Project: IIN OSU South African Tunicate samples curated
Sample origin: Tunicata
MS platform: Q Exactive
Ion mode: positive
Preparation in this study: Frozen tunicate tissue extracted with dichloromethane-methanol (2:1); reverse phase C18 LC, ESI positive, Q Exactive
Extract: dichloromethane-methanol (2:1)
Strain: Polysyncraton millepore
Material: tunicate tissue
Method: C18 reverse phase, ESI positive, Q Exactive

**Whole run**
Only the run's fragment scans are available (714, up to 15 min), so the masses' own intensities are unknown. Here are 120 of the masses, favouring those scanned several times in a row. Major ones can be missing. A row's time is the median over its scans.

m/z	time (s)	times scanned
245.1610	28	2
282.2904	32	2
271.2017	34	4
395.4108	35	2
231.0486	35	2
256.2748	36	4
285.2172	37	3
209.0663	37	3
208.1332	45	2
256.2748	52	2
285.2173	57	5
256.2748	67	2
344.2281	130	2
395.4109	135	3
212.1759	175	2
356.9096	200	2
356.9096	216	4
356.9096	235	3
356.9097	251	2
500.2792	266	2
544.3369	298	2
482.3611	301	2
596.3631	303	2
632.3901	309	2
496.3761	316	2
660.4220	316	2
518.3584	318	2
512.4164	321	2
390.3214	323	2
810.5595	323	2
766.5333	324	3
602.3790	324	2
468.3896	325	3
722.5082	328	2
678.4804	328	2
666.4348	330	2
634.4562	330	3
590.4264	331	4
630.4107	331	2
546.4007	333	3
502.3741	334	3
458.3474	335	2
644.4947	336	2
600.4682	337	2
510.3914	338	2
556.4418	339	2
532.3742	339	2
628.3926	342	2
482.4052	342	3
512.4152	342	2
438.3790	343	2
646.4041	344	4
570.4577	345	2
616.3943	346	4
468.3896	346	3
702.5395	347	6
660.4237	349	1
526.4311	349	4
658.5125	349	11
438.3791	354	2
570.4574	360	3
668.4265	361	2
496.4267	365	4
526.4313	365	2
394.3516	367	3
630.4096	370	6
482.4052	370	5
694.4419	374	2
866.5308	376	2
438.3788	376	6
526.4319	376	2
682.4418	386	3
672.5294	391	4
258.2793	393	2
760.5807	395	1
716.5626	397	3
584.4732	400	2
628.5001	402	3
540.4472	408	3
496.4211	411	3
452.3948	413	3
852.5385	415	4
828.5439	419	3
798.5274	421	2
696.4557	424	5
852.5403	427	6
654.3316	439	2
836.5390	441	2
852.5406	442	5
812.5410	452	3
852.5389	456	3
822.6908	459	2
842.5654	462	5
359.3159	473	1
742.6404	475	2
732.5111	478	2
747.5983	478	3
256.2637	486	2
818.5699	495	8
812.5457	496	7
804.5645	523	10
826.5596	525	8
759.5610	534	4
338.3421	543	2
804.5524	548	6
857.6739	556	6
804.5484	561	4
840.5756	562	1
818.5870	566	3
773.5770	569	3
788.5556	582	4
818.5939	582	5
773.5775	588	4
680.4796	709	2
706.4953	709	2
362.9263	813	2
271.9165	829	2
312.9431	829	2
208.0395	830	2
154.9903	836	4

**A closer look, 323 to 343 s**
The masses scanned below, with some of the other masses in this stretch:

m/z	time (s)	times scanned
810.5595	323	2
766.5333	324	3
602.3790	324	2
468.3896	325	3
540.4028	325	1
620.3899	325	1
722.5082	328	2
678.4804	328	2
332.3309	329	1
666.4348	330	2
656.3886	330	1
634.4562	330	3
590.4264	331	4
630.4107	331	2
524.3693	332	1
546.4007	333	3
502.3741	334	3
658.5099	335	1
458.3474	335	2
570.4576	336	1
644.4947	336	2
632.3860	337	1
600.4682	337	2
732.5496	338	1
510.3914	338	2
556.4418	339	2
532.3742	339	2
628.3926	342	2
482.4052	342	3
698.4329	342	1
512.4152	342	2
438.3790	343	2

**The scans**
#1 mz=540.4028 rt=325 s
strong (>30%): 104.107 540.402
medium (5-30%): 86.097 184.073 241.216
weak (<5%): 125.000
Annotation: The ion is C27H59NO7P+. Class: Glycerophospholipids.
Peak assignments: 540.402 = C27H59NO7P+ precursor | 241.216 = C15H29O2+ | 125.000 = C2H6O4P+ | 104.107 = C5H14NO+ | 86.097 = C5H12N+

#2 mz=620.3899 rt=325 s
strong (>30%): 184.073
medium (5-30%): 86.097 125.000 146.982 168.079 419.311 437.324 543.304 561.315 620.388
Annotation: Ion formula probably C31H59NO9P+.
Peak assignments: 620.388 = C31H59NO9P+ precursor | 168.079 = C5H15NO3P+ | 125.000 = C2H6O4P+ | 86.097 = C5H12N+

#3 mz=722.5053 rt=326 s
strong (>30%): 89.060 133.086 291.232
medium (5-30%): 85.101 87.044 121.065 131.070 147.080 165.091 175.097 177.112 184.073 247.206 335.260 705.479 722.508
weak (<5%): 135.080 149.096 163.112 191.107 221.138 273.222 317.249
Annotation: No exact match. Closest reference: Nonoxynol-9, CCCCCCCCCc1ccc(OCCOCCOCCOCCOCCOCCOCCOCCOCCO)cc1 ([M+NH4]+ 634.4525), shifted by +88.0524 (+C4H8O2). (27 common, 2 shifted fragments) Likely C37H68O12, observed as [M+NH4]+. The formula is firmer than the structure.
Peak assignments: 722.508 = C37H72NO12+ precursor | 705.479 = C37H69O12+ (NH3 lost) | 335.260 = C21H35O3+ | 291.232 = C19H31O2+ | 273.222 = C19H29O+ | 247.206 = C17H27O+ | 221.138 = C10H21O5+ | 191.107 = C12H15O2+ | 177.112 = C8H17O4+ | 175.097 = C8H15O4+ | 165.091 = C10H13O2+ | 163.112 = C11H15O+ | 149.096 = C10H13O+ | 147.080 = C10H11O+ | 135.080 = C9H11O+ | 133.086 = C6H13O3+ | 131.070 = C6H11O3+ | 121.065 = C8H9O+ | 89.060 = C4H9O2+ | 87.044 = C4H7O2+ | 85.101 = C6H13+

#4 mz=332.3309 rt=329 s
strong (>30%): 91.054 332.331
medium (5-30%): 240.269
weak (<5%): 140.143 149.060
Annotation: [M]+ of C23H42N: Benzyl-dimethyl-tetradecylammonium, CCCCCCCCCCCCCC[N+](C)(C)Cc1ccccc1, or an isomer much like it.
Peak assignments: 332.331 = C23H42N+ precursor | 240.269 = C16H34N+ (C7H8 lost) | 140.143 = C9H18N+ (C14H24 lost) | 91.054 = C7H7+

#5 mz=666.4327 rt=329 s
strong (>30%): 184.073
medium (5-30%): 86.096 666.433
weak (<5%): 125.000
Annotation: A weak lead: PC 25:1;O2, C33H64NO10P, [M+H]+.
Peak assignments: 666.433 = C33H65NO10P+ precursor | 125.000 = C2H6O4P+ | 86.096 = C5H12N+

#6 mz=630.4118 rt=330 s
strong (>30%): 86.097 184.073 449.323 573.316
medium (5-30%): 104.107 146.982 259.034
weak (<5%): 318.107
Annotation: Ion formula probably C33H61NO8P+. Much of the strong signal is not assigned to this ion.

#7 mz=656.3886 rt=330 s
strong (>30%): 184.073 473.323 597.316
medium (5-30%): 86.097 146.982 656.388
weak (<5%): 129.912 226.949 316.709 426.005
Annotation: A weak lead: PC 24:2;O, C32H60NO9P, [M+Na]+.
Peak assignments: 656.388 = C32H60NNaO9P+ precursor | 597.316 = C29H51NaO9P+ (C3H9N lost) | 146.982 = C2H5NaO4P+ | 86.097 = C5H12N+

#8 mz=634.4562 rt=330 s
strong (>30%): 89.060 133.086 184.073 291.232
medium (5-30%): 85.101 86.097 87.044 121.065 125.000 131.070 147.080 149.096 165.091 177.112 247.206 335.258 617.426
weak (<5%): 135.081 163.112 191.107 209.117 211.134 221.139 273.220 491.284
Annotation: Small ions: 149.096 C10H13O+, 133.086 C6H13O3+, 131.070 C6H11O3+, 121.065 C8H9O+, 89.060 C4H9O2+, 87.044 C4H7O2+, 86.097 C5H12N+, 85.101 C6H13+.

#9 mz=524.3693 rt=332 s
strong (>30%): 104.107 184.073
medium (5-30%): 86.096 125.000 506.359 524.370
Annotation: lysophosphatidylcholine; LPC 18:0; C26H54NO7P; [M+H]+.
Peak assignments: 524.370 = C26H55NO7P+ precursor | 506.359 = C26H53NO6P+ (H2O lost) | 125.000 = C2H6O4P+ | 104.107 = C5H14NO+ | 86.096 = C5H12N+

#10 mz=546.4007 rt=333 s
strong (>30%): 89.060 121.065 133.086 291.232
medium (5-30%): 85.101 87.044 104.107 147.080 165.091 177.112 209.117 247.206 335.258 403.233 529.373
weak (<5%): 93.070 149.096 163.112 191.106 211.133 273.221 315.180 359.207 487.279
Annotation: The ion is C29H56NO8+. Class: Benzene and substituted derivatives.
Peak assignments: 529.373 = C29H53O8+ (NH3 lost) | 403.233 = C20H35O8+ (C9H21N lost) | 315.180 = C16H27O6+ | 291.232 = C19H31O2+ | 247.206 = C17H27O+ | 209.117 = C12H17O3+ | 165.091 = C10H13O2+ | 147.080 = C10H11O+ | 121.065 = C8H9O+ | 87.044 = C4H7O2+ | 85.101 = C6H13+

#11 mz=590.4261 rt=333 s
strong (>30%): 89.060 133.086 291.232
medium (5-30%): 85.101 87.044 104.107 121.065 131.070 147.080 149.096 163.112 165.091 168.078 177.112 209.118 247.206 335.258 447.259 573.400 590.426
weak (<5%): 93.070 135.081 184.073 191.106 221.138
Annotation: The ion is C31H60NO9+. Class: Phenol ethers.
Peak assignments: 590.426 = C31H60NO9+ precursor | 573.400 = C31H57O9+ (NH3 lost) | 447.259 = C22H39O9+ (C9H21N lost) | 291.232 = C19H31O2+ | 247.206 = C17H27O+ | 209.118 = C12H17O3+ | 168.078 = C9H12O3+• | 165.091 = C10H13O2+ | 163.112 = C11H15O+ | 149.096 = C10H13O+ | 147.080 = C10H11O+ | 131.070 = C6H11O3+ | 121.065 = C8H9O+ | 87.044 = C4H7O2+ | 85.101 = C6H13+

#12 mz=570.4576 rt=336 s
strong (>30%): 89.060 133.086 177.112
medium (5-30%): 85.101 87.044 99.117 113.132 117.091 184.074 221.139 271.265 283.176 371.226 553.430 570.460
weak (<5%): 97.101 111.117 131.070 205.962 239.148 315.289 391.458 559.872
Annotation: C29H64NO9+; most likely C29H60O9 as [M+NH4]+. No structure assigned. Class: Organooxygen compounds.
Candidates for C29H60O9 [M+NH4]+, with the chance of each: CCCCCCCCCCCCCOCCOCCOCCOCCOCCOCCOCCOCCO 0.24 | CCCCCCCCCCCCOCCOCCOCCOCCOCCOCCOCCOCCOC 0.04 | CC(C)CCCCCCCCCCOCCOCCOCCOCCOCCOCCOCCOCCO 0.03 | something else 0.69
Peak assignments: 570.460 = C29H64NO9+ precursor | 553.430 = C29H61O9+ (NH3 lost) | 371.226 = C16H35O9+ (C13H29N lost) | 283.176 = C12H27O7+ | 221.139 = C10H21O5+ | 177.112 = C8H17O4+ | 133.086 = C6H13O3+ | 117.091 = C6H13O2+ | 113.132 = C8H17+ | 99.117 = C7H15+ | 97.101 = C7H13+ | 89.060 = C4H9O2+ | 87.044 = C4H7O2+ | 85.101 = C6H13+

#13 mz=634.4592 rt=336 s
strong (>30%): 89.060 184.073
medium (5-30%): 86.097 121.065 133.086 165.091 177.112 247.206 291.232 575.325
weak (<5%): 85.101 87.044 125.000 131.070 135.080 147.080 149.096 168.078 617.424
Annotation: Small ions: 133.086 C6H13O3+, 89.060 C4H9O2+, 86.097 C5H12N+.

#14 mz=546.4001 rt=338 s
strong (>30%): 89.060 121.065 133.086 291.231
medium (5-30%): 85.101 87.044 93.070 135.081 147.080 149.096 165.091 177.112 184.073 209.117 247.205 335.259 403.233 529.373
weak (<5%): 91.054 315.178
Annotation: [M+NH4]+ of C29H52O8; a weak lead is CCCCCCCCCc1ccc(OCCOCCOCCOCCOCCOCCOCCO)cc1 or something close to it. Class: Benzene and substituted derivatives.
Candidates for C29H52O8 [M+NH4]+, with the chance of each: CCCCCCCCCc1ccc(OCCOCCOCCOCCOCCOCCOCCO)cc1 0.22 | CCCCCCC(C)(C)c1ccc(OCCOCCOCCOCCOCCOCCOCCO)cc1 0.18 | something else 0.60
Peak assignments: 529.373 = C29H53O8+ (NH3 lost) | 403.233 = C20H35O8+ (C9H21N lost) | 291.231 = C19H31O2+ | 247.205 = C17H27O+ | 209.117 = C12H17O3+ | 165.091 = C10H13O2+ | 149.096 = C10H13O+ | 147.080 = C10H11O+ | 135.081 = C9H11O+ | 121.065 = C8H9O+ | 93.070 = C7H9+ | 91.054 = C7H7+ | 87.044 = C4H7O2+ | 85.101 = C6H13+

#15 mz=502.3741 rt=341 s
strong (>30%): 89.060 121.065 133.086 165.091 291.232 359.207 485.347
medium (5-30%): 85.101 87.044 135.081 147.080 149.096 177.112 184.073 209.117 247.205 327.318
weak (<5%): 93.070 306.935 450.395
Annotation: C27H52NO7+; most likely C27H48O7 as [M+NH4]+. No structure assigned. Class: Benzene and substituted derivatives.
Candidates for C27H48O7 [M+NH4]+, with the chance of each: CCCCCCC(C)(C)c1ccc(OCCOCCOCCOCCOCCOCCO)cc1 0.21 | CCCCCCCCCc1ccc(OCCOCCOCCOCCOCCOCCO)cc1 0.14 | something else 0.65
Peak assignments: 485.347 = C27H49O7+ (NH3 lost) | 359.207 = C18H31O7+ (C9H21N lost) | 247.205 = C17H27O+ | 209.117 = C12H17O3+ | 165.091 = C10H13O2+ | 149.096 = C10H13O+ | 147.080 = C10H11O+ | 135.081 = C9H11O+ | 121.065 = C8H9O+ | 93.070 = C7H9+ | 87.044 = C4H7O2+ | 85.101 = C6H13+

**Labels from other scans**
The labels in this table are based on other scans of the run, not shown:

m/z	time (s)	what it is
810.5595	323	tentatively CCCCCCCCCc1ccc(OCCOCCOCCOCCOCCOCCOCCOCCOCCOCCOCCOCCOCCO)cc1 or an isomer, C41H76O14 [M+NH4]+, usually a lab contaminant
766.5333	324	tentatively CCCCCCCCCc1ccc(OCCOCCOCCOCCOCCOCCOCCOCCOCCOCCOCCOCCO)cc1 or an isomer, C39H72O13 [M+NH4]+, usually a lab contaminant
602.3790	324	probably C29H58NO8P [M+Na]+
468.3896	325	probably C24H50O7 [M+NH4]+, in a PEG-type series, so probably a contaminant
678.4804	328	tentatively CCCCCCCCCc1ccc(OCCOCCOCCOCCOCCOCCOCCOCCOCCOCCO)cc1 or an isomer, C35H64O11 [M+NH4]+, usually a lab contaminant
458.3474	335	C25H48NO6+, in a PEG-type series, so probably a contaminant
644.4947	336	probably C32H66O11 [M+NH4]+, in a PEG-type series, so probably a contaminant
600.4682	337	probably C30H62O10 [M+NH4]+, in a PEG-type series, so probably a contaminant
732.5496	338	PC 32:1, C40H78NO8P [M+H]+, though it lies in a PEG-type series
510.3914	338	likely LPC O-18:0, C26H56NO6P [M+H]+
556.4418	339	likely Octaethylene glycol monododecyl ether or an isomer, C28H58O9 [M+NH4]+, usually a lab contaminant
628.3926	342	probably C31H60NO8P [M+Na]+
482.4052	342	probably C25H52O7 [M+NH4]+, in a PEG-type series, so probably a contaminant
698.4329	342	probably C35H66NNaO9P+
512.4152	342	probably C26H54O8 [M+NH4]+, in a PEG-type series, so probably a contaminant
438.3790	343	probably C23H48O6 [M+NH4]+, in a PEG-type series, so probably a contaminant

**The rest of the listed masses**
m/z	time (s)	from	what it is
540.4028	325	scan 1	C27H59NO7P+
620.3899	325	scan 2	tentatively C31H59NO9P+
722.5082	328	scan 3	probably C37H68O12 [M+NH4]+
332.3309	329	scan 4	Benzyl-dimethyl-tetradecylammonium or an isomer, C23H42N [M]+, usually a lab contaminant
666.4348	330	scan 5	tentatively PC 25:1;O2, C33H64NO10P [M+H]+
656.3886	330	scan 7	tentatively PC 24:2;O, C32H60NO9P [M+Na]+
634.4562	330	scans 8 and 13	no label
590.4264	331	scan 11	C31H60NO9+, in a PEG-type series, so probably a contaminant
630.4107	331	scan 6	tentatively C33H61NO8P+ (the spectrum may be mixed)
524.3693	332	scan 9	LPC 18:0, C26H54NO7P [M+H]+
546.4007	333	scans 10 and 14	tentatively CCCCCCCCCc1ccc(OCCOCCOCCOCCOCCOCCOCCO)cc1 or an isomer, C29H52O8 [M+NH4]+, usually a lab contaminant
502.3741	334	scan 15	probably C27H48O7 [M+NH4]+, in a PEG-type series, so probably a contaminant
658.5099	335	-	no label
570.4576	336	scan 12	probably C29H60O9 [M+NH4]+, in a PEG-type series, so probably a contaminant
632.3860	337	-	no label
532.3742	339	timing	probably [M+Na]+ of the molecule that gives 510.3914 (likely LPC O-18:0)

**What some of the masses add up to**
- At 338 s, 2 masses probably come from one molecule, likely LPC O-18:0 (C26H56NO6P): 510.3914 [M+H]+ and 532.3742 [M+Na]+.